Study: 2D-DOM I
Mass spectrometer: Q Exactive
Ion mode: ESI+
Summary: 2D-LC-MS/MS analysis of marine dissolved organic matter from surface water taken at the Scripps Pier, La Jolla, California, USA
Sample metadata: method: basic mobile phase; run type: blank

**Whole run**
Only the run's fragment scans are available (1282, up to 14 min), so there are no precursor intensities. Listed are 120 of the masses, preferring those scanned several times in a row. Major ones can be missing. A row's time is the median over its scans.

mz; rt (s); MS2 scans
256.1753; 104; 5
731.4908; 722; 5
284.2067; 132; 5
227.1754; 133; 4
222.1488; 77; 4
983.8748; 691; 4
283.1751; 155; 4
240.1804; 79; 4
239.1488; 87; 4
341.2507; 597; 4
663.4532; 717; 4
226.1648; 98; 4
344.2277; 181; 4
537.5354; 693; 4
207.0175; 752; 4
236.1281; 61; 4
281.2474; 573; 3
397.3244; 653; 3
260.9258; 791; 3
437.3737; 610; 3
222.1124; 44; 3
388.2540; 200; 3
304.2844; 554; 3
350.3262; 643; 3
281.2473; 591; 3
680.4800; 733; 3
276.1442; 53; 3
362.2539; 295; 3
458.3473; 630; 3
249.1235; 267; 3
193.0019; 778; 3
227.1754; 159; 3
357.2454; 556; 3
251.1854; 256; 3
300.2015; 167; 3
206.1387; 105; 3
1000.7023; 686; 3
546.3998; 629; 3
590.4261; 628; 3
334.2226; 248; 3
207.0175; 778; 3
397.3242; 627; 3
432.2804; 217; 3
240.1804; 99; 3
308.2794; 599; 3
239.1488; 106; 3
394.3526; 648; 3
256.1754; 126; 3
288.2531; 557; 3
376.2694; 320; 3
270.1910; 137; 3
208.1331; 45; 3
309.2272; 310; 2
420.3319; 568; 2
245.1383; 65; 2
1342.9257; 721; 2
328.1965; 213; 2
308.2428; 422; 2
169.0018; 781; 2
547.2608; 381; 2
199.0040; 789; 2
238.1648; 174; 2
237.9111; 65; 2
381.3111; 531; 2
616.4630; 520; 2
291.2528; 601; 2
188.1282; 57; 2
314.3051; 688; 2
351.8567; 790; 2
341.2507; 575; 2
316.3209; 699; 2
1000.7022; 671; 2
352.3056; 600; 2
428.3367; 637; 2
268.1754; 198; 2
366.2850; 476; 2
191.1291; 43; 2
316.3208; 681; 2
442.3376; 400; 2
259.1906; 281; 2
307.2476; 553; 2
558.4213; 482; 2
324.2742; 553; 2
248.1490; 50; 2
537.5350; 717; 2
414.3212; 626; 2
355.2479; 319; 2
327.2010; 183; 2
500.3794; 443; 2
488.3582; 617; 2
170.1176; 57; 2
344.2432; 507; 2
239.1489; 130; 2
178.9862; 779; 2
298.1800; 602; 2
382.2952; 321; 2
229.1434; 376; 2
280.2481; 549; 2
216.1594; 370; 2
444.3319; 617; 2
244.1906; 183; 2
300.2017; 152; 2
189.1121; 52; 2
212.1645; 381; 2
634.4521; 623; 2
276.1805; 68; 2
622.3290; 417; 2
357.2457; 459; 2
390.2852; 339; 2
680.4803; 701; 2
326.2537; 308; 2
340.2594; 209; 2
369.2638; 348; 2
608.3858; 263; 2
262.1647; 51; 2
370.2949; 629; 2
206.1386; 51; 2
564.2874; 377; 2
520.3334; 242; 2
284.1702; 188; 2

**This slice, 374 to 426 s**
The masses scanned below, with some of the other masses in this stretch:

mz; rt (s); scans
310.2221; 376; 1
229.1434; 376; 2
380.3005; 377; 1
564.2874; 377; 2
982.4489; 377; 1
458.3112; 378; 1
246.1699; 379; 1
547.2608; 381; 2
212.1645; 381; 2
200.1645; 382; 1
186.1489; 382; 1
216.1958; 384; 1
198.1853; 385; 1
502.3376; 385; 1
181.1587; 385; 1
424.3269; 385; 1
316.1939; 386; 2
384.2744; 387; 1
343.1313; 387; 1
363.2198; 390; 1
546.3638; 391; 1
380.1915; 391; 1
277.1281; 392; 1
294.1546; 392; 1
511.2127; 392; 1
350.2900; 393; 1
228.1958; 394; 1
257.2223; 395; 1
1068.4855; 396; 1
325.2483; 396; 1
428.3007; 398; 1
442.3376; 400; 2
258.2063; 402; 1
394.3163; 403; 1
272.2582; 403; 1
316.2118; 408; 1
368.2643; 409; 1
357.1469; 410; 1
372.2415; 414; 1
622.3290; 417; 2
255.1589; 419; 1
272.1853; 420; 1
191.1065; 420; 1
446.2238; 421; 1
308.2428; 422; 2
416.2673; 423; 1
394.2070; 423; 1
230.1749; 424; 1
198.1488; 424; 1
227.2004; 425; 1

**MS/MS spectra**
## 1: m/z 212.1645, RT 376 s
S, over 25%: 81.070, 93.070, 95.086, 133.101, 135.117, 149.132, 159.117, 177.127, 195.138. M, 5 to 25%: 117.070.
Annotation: The ion is C12H22NO2+. Confidence 1.00.
Fragment ions: 195.138 C12H19O2+ (loss of NH3); 177.127 C12H17O+ (loss of H2O + NH3); 159.117 C12H15+ (loss of 2 H2O + NH3); 149.132 C11H17+ (loss of CH5NO2); 135.117 C10H15+ (loss of C2H7NO2); 133.101 C10H13+; 117.070 C9H9+; 95.086 C7H11+; 93.070 C7H9+; 81.070 C6H9+

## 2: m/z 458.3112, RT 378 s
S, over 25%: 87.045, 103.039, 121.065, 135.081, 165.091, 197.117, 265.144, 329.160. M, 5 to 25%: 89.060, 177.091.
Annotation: Likely formula C24H40O7 ([M+NH4]+, ion C24H44NO7+). Confidence 0.83.
Fragment ions: 329.160 C16H25O7+; 197.117 C11H17O3+; 177.091 C11H13O2+; 165.091 C10H13O2+; 135.081 C9H11O+; 121.065 C8H9O+; 103.039 C4H7O3+; 87.045 C4H7O2+
Structure candidates for C24H40O7 [M+NH4]+, most likely first: CC(C)(C)CC(C)(C)c1ccc(OCCOCCOCCOCCOCC(=O)O)cc1 (in silico), p=12%; CCCCCC(C)(C)c1ccc(OCCOCCOCCOCCOCC(=O)O)cc1, p=10%; something else, p=78%

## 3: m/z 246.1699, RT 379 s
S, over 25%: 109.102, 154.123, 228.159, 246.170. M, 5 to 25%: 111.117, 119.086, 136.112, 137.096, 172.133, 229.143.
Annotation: The ion is C12H24NO4+. Confidence 1.00.
Fragment ions: 246.170 C12H24NO4+ (precursor); 229.143 C12H21O4+ (loss of NH3); 228.159 C12H22NO3+ (loss of H2O); 172.133 C9H18NO2+ (loss of C3H6O2); 154.123 C9H16NO+ (loss of C3H8O3); 137.096 C9H13O+; 136.112 C9H14N+; 119.086 C9H11+; 111.117 C8H15+; 109.102 C8H13+

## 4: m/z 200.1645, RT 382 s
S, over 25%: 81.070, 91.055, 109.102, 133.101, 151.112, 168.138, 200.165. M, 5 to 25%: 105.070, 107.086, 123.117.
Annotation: The ion is C11H22NO2+. Confidence 1.00.
Fragment ions: 200.165 C11H22NO2+ (precursor); 168.138 C10H18NO+ (loss of CH4O); 151.112 C10H15O+; 133.101 C10H13+; 123.117 C9H15+ (loss of C2H7NO2); 109.102 C8H13+ (loss of C3H9NO2); 107.086 C8H11+; 105.070 C8H9+; 91.055 C7H7+; 81.070 C6H9+

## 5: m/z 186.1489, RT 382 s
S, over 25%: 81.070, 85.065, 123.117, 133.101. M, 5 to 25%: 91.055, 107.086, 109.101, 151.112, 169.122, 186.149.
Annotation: The ion is C10H20NO2+. Confidence 1.00.
Fragment ions: 186.149 C10H20NO2+ (precursor); 169.122 C10H17O2+ (loss of NH3); 151.112 C10H15O+ (loss of H2O + NH3); 133.101 C10H13+ (loss of 2 H2O + NH3); 123.117 C9H15+ (loss of CH5NO2); 109.101 C8H13+ (loss of C2H7NO2); 107.086 C8H11+; 91.055 C7H7+; 85.065 C5H9O+; 81.070 C6H9+

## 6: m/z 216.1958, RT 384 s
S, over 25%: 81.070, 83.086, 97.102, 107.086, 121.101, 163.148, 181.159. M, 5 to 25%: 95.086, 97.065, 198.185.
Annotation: The ion is C12H26NO2+. Confidence 1.00.
Fragment ions: 198.185 C12H24NO+ (loss of H2O); 181.159 C12H21O+ (loss of H2O + NH3); 163.148 C12H19+ (loss of 2 H2O + NH3); 121.101 C9H13+; 107.086 C8H11+; 97.102 C7H13+; 97.065 C6H9O+; 95.086 C7H11+; 83.086 C6H11+; 81.070 C6H9+

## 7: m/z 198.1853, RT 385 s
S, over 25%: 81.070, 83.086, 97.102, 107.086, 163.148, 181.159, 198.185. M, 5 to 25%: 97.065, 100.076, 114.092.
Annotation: The ion is C12H24NO+. Confidence 1.00.
Fragment ions: 198.185 C12H24NO+ (precursor); 181.159 C12H21O+ (loss of NH3); 163.148 C12H19+ (loss of H2O + NH3); 114.092 C6H12NO+ (loss of C6H12); 107.086 C8H11+; 100.076 C5H10NO+ (loss of C7H14); 97.102 C7H13+; 97.065 C6H9O+; 83.086 C6H11+; 81.070 C6H9+

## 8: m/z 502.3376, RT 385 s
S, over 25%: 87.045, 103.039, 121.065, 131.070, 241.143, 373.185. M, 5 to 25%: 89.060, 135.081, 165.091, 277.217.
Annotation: Tentatively CC(C)(C)CC(C)(C)c1ccc(OCCOCCOCCOCCOCCOCC(=O)O)cc1 (C26H44O8, [M+NH4]+). Confidence 0.59.
Fragment ions: 373.185 C18H29O8+; 277.217 C18H29O2+; 241.143 C13H21O4+; 165.091 C10H13O2+; 135.081 C9H11O+; 131.070 C6H11O3+; 121.065 C8H9O+; 103.039 C4H7O3+; 89.060 C4H9O2+; 87.045 C4H7O2+
Structure candidates for C26H44O8 [M+NH4]+, most likely first: CC(C)(C)CC(C)(C)c1ccc(OCCOCCOCCOCCOCCOCC(=O)O)cc1, p=59%; CCCCCCCCc1ccc(OCCOCCOCCOCCOCCOCC(=O)O)cc1, p=12%; CCCCCC(C)(C)c1ccc(OCCOCCOCCOCCOCCOCC(=O)O)cc1, p=3%; something else, p=26%

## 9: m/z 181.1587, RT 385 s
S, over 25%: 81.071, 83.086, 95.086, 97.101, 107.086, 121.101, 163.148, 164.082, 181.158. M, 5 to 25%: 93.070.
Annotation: The ion is C12H21O+. Confidence 1.00.
Fragment ions: 181.158 C12H21O+ (precursor); 163.148 C12H19+ (loss of H2O); 121.101 C9H13+ (loss of C3H8O); 107.086 C8H11+ (loss of C4H10O); 97.101 C7H13+ (loss of C5H8O); 95.086 C7H11+ (loss of C5H10O); 93.070 C7H9+ (loss of C5H12O); 83.086 C6H11+ (loss of C6H10O); 81.071 C6H9+

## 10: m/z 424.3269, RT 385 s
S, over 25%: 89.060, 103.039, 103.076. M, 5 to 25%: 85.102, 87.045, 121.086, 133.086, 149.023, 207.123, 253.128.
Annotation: Likely formula C21H42O7 ([M+NH4]+, ion C21H46NO7+). Confidence 0.95.
Fragment ions: 207.123 C9H19O5+; 133.086 C6H13O3+; 121.086 C5H13O3+; 103.076 C5H11O2+; 103.039 C4H7O3+; 89.060 C4H9O2+; 87.045 C4H7O2+; 85.102 C6H13+
Structure candidates for C21H42O7 [M+NH4]+, most likely first: CCCCCCCCCCCOCCOCCOCCOCCOCC(=O)O, p=50%; something else, p=50%

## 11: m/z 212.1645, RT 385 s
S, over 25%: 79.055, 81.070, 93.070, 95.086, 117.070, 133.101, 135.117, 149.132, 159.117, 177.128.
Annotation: The ion is C12H22NO2+. Confidence 1.00.
Fragment ions: 177.128 C12H17O+ (loss of H2O + NH3); 159.117 C12H15+ (loss of 2 H2O + NH3); 149.132 C11H17+ (loss of CH5NO2); 135.117 C10H15+ (loss of C2H7NO2); 133.101 C10H13+; 117.070 C9H9+; 95.086 C7H11+; 93.070 C7H9+; 81.070 C6H9+; 79.055 C6H7+

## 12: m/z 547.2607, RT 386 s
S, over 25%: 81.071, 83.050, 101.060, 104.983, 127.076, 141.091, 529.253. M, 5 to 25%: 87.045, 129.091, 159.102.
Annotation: Losses from the precursor: H2O to 529.253. Candidate ion formulas, none certain: C23H47O10S2+, score 0.61. If right, neutral C23H46O10S2, [M+H]+. If C23H47O10S2+: assigned ions: 529.253 C23H45O9S2+, 159.102 C8H15O3+, 141.091 C8H13O2+, 129.091 C7H13O2+, 127.076 C7H11O2+, 104.983 C3H5S2+, 101.060 C5H9O2+, 87.045 C4H7O2+, 83.050 C5H7O+, 81.071 C6H9+.

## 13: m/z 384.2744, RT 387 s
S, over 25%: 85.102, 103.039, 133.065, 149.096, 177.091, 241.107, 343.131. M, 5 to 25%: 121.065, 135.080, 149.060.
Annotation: Likely formula C21H34O5 ([M+NH4]+, ion C21H38NO5+). Confidence 0.87.
Fragment ions: 241.107 C12H17O5+; 177.091 C11H13O2+; 149.096 C10H13O+; 149.060 C9H9O2+; 135.080 C9H11O+; 133.065 C9H9O+; 121.065 C8H9O+; 103.039 C4H7O3+; 85.102 C6H13+

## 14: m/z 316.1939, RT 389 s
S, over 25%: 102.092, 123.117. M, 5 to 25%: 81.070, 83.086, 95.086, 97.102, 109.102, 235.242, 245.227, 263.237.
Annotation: Ion C16H30NO3S+; neutral C16H29NO3S, RDBE 3; structure open.
Fragment ions: 123.117 C9H15+; 109.102 C8H13+; 102.092 C5H12NO+; 97.102 C7H13+; 95.086 C7H11+; 83.086 C6H11+; 81.070 C6H9+

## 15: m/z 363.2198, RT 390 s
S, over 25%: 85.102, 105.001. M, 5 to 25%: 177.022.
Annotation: Likely formula C18H34O5S ([M+H]+, ion C18H35O5S+). Confidence 0.98.
Fragment ions: 177.022 C6H9O4S+; 105.001 C3H5O2S+; 85.102 C6H13+
Structure candidates for C18H34O5S [M+H]+, most likely first: CCCCCCCCCCCCOC(=O)CCS(=O)CCC(=O)O (in silico), p=12%; something else, p=88%

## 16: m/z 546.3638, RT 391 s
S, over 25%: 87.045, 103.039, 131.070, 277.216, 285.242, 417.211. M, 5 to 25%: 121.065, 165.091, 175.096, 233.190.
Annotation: Likely formula C28H48O9 ([M+NH4]+, ion C28H52NO9+). Confidence 0.96.
Fragment ions: 285.242 C17H33O3+; 277.216 C18H29O2+; 233.190 C16H25O+; 175.096 C8H15O4+; 165.091 C10H13O2+; 131.070 C6H11O3+; 121.065 C8H9O+; 103.039 C4H7O3+; 87.045 C4H7O2+
Structure candidates for C28H48O9 [M+NH4]+, most likely first: CC(C)(C)CC(C)(C)c1ccc(OCCOCCOCCOCCOCCOCCOCC(=O)O)cc1 (in silico), p=22%; CCCCCCCCc1ccc(OCCOCCOCCOCCOCCOCCOCC(=O)O)cc1, p=6%; something else, p=72%

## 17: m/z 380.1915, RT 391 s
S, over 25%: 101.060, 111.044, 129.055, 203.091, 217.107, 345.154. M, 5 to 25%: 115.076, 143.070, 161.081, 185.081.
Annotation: Likely formula C16H26O9 ([M+NH4]+, ion C16H30NO9+). Confidence 0.98. Class: Glycerolipids.
Fragment ions: 345.154 C16H25O8+ (loss of H2O + NH3); 217.107 C10H17O5+; 203.091 C9H15O5+; 185.081 C9H13O4+; 161.081 C7H13O4+; 143.070 C7H11O3+; 129.055 C6H9O3+; 115.076 C6H11O2+; 111.044 C6H7O2+; 101.060 C5H9O2+

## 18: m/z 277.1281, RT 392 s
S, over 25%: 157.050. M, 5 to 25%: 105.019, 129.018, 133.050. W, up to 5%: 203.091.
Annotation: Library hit: Triethyl citrate; C12H20O7; [M+H]+; CCOC(=O)CC(O)(CC(=O)OCC)C(=O)OCC.
Fragment ions: 203.091 C9H15O5+ (loss of C3H6O2); 157.050 C7H9O4+; 133.050 C5H9O4+; 129.018 C5H5O4+; 105.019 C3H5O4+

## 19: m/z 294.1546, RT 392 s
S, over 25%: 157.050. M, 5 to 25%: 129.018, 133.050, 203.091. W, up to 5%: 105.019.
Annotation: Appears at about the same time as scan 18, and together they fit one molecule, C12H20O7, as [M+H]+ there and [M+NH4]+ here. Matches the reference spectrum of Triethyl citrate. Formula C12H20O7, ion [M+NH4]+, structure CCOC(=O)C(O)(CC(=O)OCC)CC(=O)OCC.
Fragment ions: 203.091 C9H15O5+ (loss of C3H9NO2); 157.050 C7H9O4+; 133.050 C5H9O4+; 129.018 C5H5O4+; 105.019 C3H5O4+

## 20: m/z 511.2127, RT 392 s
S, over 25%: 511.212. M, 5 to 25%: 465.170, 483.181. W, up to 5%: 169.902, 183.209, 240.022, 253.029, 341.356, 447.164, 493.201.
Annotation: Candidate ion formulas, none certain: C32H31O6+, score 0.53. If C32H31O6+: assigned product ions: 493.201 C32H29O5+, 483.181 C30H27O6+, 465.170 C30H25O5+.

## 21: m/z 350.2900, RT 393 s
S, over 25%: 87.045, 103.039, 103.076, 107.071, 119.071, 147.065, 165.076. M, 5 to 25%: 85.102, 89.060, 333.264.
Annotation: Likely formula C18H36O5 ([M+NH4]+, ion C18H40NO5+). Confidence 0.97.
Fragment ions: 333.264 C18H37O5+ (loss of NH3); 165.076 C6H13O5+; 147.065 C6H11O4+; 119.071 C5H11O3+; 107.071 C4H11O3+; 103.076 C5H11O2+; 103.039 C4H7O3+; 87.045 C4H7O2+; 85.102 C6H13+

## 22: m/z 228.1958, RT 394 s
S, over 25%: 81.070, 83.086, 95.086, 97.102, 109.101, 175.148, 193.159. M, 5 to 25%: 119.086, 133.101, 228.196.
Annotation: The ion is C13H26NO2+. Confidence 1.00.
Fragment ions: 228.196 C13H26NO2+ (precursor); 193.159 C13H21O+ (loss of H2O + NH3); 175.148 C13H19+ (loss of 2 H2O + NH3); 133.101 C10H13+; 119.086 C9H11+; 109.101 C8H13+; 97.102 C7H13+; 95.086 C7H11+; 83.086 C6H11+; 81.070 C6H9+

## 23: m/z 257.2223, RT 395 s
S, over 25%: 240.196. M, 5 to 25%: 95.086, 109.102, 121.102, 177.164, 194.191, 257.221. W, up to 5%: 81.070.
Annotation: Likely formula C14H28N2O2 ([M+H]+, ion C14H29N2O2+). Confidence 0.80.
Fragment ions: 257.221 C14H29N2O2+ (precursor); 240.196 C14H26NO2+ (loss of NH3); 194.191 C13H24N+ (loss of CH5NO2); 177.164 C13H21+; 121.102 C9H13+; 109.102 C8H13+; 95.086 C7H11+; 81.070 C6H9+
Structure candidates, most likely first: tetradecanediamide, NC(=O)CCCCCCCCCCCCC(N)=O as [M+H]+, p=44%; 13-cyanotridecanoic acid, N#CCCCCCCCCCCCCC(=O)O as [M+NH4]+, p=7%; something else, p=49%

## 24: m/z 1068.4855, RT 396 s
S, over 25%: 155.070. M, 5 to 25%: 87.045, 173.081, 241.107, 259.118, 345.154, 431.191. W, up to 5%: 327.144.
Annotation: Likely formula C48H74O25 ([M+NH4]+, ion C48H78NO25+). Confidence 0.90.
Fragment ions: 431.191 C20H31O10+; 345.154 C16H25O8+; 327.144 C16H23O7+; 259.118 C12H19O6+; 241.107 C12H17O5+; 173.081 C8H13O4+; 155.070 C8H11O3+; 87.045 C4H7O2+
Structure candidates for C48H74O25 [M+NH4]+, most likely first: CC(O)CC(=O)OC(C)CC(=O)OC(C)CC(=O)OC(C)CC(=O)OC(C)CC(=O)OC(C)CC(=O)OC(C)CC(=O)OC(C)CC(=O)OC(C)CC(=O)OC(C)CC(=O)OC(C)CC(=O)OC(C)CC(=O)O (in silico), p=21%; something else, p=79%

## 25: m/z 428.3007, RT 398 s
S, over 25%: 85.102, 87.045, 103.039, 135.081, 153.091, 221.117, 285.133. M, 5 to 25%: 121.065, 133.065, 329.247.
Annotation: [M+NH4]+ of C23H38O6; a weak lead is 2-[2-[2-[2-(4-nonylphenoxy)ethoxy]ethoxy]ethoxy]acetic acid, CCCCCCCCCc1ccc(OCCOCCOCCOCC(=O)O)cc1 or something close to it. Confidence 0.51.
Fragment ions: 285.133 C14H21O6+; 221.117 C13H17O3+; 153.091 C9H13O2+; 135.081 C9H11O+; 133.065 C9H9O+; 121.065 C8H9O+; 103.039 C4H7O3+; 87.045 C4H7O2+; 85.102 C6H13+
Structure candidates for C23H38O6 [M+NH4]+, most likely first: 2-[2-[2-[2-(4-nonylphenoxy)ethoxy]ethoxy]ethoxy]acetic acid, CCCCCCCCCc1ccc(OCCOCCOCCOCC(=O)O)cc1, p=13%; CCC(C)CCC(CC)c1ccc(OCCOCCOCCOCC(=O)O)cc1, p=4%; something else, p=83%

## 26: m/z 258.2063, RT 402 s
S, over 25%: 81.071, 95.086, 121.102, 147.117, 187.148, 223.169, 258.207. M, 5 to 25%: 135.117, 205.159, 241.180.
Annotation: The ion is C14H28NO3+. Confidence 1.00.
Fragment ions: 258.207 C14H28NO3+ (precursor); 241.180 C14H25O3+ (loss of NH3); 223.169 C14H23O2+ (loss of H2O + NH3); 205.159 C14H21O+ (loss of 2 H2O + NH3); 187.148 C14H19+; 147.117 C11H15+; 135.117 C10H15+; 121.102 C9H13+; 95.086 C7H11+; 81.071 C6H9+

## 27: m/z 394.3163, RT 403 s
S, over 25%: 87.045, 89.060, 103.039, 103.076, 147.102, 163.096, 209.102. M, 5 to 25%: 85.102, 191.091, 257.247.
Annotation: Likely formula C20H40O6 ([M+NH4]+, ion C20H44NO6+). Confidence 0.91.
Fragment ions: 257.247 C16H33O2+; 209.102 C8H17O6+; 191.091 C8H15O5+; 163.096 C7H15O4+; 147.102 C7H15O3+; 103.076 C5H11O2+; 103.039 C4H7O3+; 89.060 C4H9O2+; 87.045 C4H7O2+; 85.102 C6H13+
Structure candidates for C20H40O6 [M+NH4]+, most likely first: 2-[2-[2-(2-dodecoxyethoxy)ethoxy]ethoxy]acetic acid, CCCCCCCCCCCCOCCOCCOCCOCC(=O)O, p=37%; something else, p=63%

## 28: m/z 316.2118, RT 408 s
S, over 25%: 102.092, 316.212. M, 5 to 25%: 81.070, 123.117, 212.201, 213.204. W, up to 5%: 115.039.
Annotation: Likely formula C16H29NO5 ([M+H]+, ion C16H30NO5+). Confidence 0.89.
Fragment ions: 316.212 C16H30NO5+ (precursor); 212.201 C13H26NO+; 123.117 C9H15+; 115.039 C5H7O3+; 102.092 C5H12NO+; 81.070 C6H9+
Structure candidates for C16H29NO5 [M+H]+, most likely first: COC(=O)CCC(=O)OCCN1C(C)(C)CC(O)CC1(C)C, p=11%; CC1(C)CC(OC(=O)CCCC(=O)O)CC(C)(C)N1CCO (in silico), p=3%; COC(=O)CCC(=O)OC1CC(C)(C)N(CCO)C(C)(C)C1 (in silico), p=3%; something else, p=83%

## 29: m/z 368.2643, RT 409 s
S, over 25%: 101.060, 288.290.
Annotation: The ion is C17H38NO7+. Confidence 0.97.
Fragment ions: 101.060 C5H9O2+

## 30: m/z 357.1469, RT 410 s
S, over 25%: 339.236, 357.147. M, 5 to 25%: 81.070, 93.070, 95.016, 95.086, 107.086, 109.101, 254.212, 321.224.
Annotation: Small ions: 109.101 C8H13+, 107.086 C8H11+, 95.086 C7H11+, 93.070 C7H9+, 81.070 C6H9+.

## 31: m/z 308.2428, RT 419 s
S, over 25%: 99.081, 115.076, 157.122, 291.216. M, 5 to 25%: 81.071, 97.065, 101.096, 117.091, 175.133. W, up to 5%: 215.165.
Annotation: Likely formula C15H30O5 ([M+NH4]+, ion C15H34NO5+). Confidence 0.92.
Fragment ions: 215.165 C12H23O3+; 175.133 C9H19O3+; 157.122 C9H17O2+; 117.091 C6H13O2+; 115.076 C6H11O2+; 101.096 C6H13O+; 99.081 C6H11O+; 97.065 C6H9O+; 81.071 C6H9+

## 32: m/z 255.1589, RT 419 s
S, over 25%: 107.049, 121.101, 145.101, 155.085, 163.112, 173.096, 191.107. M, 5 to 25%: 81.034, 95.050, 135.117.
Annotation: The ion is C14H23O4+. Confidence 1.00.
Fragment ions: 191.107 C12H15O2+; 173.096 C12H13O+; 163.112 C11H15O+ (loss of C3H8O3); 155.085 C12H11+; 145.101 C11H13+; 135.117 C10H15+; 121.101 C9H13+; 107.049 C7H7O+; 95.050 C6H7O+; 81.034 C5H5O+

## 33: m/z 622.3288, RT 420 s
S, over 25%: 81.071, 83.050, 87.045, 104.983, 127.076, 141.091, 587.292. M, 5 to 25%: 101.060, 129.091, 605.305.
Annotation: Losses from the precursor: NH3 to 605.305. Small ions: 141.091 C8H13O2+, 129.091 C7H13O2+, 127.076 C7H11O2+, 101.060 C5H9O2+, 87.045 C4H7O2+, 83.050 C5H7O+, 81.071 C6H9+.

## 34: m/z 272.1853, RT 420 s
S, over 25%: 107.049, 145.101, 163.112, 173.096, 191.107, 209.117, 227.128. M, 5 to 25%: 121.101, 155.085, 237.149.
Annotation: The ion is C14H26NO4+. Confidence 1.00.
Fragment ions: 237.149 C14H21O3+ (loss of H2O + NH3); 227.128 C12H19O4+ (loss of C2H7N); 209.117 C12H17O3+; 191.107 C12H15O2+; 173.096 C12H13O+; 163.112 C11H15O+; 155.085 C12H11+; 145.101 C11H13+; 121.101 C9H13+; 107.049 C7H7O+

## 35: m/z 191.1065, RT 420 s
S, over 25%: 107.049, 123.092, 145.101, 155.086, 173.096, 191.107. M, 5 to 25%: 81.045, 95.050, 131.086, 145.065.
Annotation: The ion is C12H15O2+. Confidence 1.00.
Fragment ions: 191.107 C12H15O2+ (precursor); 173.096 C12H13O+ (loss of H2O); 155.086 C12H11+ (loss of 2 H2O); 145.101 C11H13+ (loss of CH2O2); 145.065 C10H9O+ (loss of C2H6O); 131.086 C10H11+ (loss of C2H4O2); 107.049 C7H7O+ (loss of C5H8O); 95.050 C6H7O+ (loss of C6H8O)

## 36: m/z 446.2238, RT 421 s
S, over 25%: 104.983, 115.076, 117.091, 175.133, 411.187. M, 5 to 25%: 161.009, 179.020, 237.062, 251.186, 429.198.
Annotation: Tentative composition C18H40NO7S2+. Confidence 0.79.
Fragment ions: 429.198 C18H37O7S2+ (loss of NH3); 411.187 C18H35O6S2+ (loss of H2O + NH3); 251.186 C12H27O5+; 237.062 C9H17O3S2+; 175.133 C9H19O3+; 117.091 C6H13O2+; 115.076 C6H11O2+

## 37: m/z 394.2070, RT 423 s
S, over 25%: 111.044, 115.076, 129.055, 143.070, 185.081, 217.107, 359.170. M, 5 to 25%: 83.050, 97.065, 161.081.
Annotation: Likely formula C17H28O9 ([M+NH4]+, ion C17H32NO9+). Confidence 1.00.
Fragment ions: 359.170 C17H27O8+ (loss of H2O + NH3); 217.107 C10H17O5+; 185.081 C9H13O4+; 161.081 C7H13O4+; 143.070 C7H11O3+; 129.055 C6H9O3+; 115.076 C6H11O2+; 111.044 C6H7O2+; 97.065 C6H9O+; 83.050 C5H7O+

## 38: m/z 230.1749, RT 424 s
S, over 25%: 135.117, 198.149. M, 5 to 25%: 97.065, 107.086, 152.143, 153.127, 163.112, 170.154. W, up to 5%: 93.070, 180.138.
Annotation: Likely formula C12H23NO3 ([M+H]+, ion C12H24NO3+). Confidence 1.00.
Fragment ions: 198.149 C11H20NO2+ (loss of CH4O); 180.138 C11H18NO+; 170.154 C10H20NO+ (loss of C2H4O2); 163.112 C11H15O+; 153.127 C10H17O+ (loss of C2H7NO2); 152.143 C10H18N+ (loss of C2H6O3); 135.117 C10H15+; 107.086 C8H11+; 97.065 C6H9O+; 93.070 C7H9+

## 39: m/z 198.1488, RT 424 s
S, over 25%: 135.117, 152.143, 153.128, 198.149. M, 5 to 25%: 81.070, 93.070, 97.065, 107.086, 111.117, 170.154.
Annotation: The ion is C11H20NO2+. Confidence 1.00.
Fragment ions: 198.149 C11H20NO2+ (precursor); 170.154 C10H20NO+ (loss of CO); 153.128 C10H17O+ (loss of CH3NO); 152.143 C10H18N+ (loss of CH2O2); 135.117 C10H15+ (loss of CH5NO2); 111.117 C8H15+ (loss of C3H5NO2); 107.086 C8H11+ (loss of C3H9NO2); 97.065 C6H9O+; 93.070 C7H9+; 81.070 C6H9+

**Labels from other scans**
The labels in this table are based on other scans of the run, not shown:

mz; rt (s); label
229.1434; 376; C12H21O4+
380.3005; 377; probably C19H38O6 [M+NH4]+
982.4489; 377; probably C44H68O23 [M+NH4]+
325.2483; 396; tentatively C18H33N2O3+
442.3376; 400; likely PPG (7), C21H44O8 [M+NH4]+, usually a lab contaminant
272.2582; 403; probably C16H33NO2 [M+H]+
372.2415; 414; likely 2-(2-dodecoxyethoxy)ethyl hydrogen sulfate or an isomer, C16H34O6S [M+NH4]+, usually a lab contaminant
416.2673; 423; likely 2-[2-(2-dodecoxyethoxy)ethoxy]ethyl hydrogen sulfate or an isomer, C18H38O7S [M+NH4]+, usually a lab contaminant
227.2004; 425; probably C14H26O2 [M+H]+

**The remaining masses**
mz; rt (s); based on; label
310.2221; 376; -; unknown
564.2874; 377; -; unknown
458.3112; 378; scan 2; probably C24H40O7 [M+NH4]+, in a PEG-type series, so probably a contaminant
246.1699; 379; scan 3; C12H24NO4+
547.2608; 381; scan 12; unknown
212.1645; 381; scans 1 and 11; C12H22NO2+
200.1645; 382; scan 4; C11H22NO2+
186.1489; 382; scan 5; C10H20NO2+
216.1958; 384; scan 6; C12H26NO2+
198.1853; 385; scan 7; C12H24NO+
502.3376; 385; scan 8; tentatively CC(C)(C)CC(C)(C)c1ccc(OCCOCCOCCOCCOCCOCC(=O)O)cc1, C26H44O8 [M+NH4]+, usually a lab contaminant
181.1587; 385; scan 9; C12H21O+
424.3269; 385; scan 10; probably C21H42O7 [M+NH4]+
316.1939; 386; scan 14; C16H30NO3S+
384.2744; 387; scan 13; probably C21H34O5 [M+NH4]+
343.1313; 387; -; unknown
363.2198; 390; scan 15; probably C18H34O5S [M+H]+
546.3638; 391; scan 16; probably C28H48O9 [M+NH4]+, in a PEG-type series, so probably a contaminant
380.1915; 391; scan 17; probably C16H26O9 [M+NH4]+
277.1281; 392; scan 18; putatively Triethyl citrate, C12H20O7 [M+H]+, usually a lab contaminant
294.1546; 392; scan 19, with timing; probably [M+NH4]+ of the molecule that gives 277.1281 (putatively Triethyl citrate), usually a lab contaminant
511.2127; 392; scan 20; unknown
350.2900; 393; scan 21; probably C18H36O5 [M+NH4]+
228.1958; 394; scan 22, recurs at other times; C13H26NO2+ (perhaps background, or a peak's tail)
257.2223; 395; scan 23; probably C14H28N2O2 [M+H]+
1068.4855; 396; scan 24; probably C48H74O25 [M+NH4]+
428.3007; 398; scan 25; tentatively 2-[2-[2-[2-(4-nonylphenoxy)ethoxy]ethoxy]ethoxy]acetic acid or an isomer, C23H38O6 [M+NH4]+, usually a lab contaminant
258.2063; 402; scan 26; C14H28NO3+
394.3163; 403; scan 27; probably C20H40O6 [M+NH4]+
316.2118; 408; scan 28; probably C16H29NO5 [M+H]+
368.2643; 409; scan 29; C17H38NO7+
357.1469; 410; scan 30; unknown
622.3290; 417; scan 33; unknown
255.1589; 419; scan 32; C14H23O4+
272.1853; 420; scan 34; C14H26NO4+
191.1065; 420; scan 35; C12H15O2+
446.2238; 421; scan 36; tentatively C18H40NO7S2+
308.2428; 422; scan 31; probably C15H30O5 [M+NH4]+
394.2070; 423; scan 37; probably C17H28O9 [M+NH4]+
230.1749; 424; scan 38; probably C12H23NO3 [M+H]+
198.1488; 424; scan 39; C11H20NO2+

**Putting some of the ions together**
- At 392 s, 2 masses probably come from one molecule, putatively Triethyl citrate (C12H20O7), usually a lab contaminant: 277.1281 [M+H]+ and 294.1546 [M+NH4]+.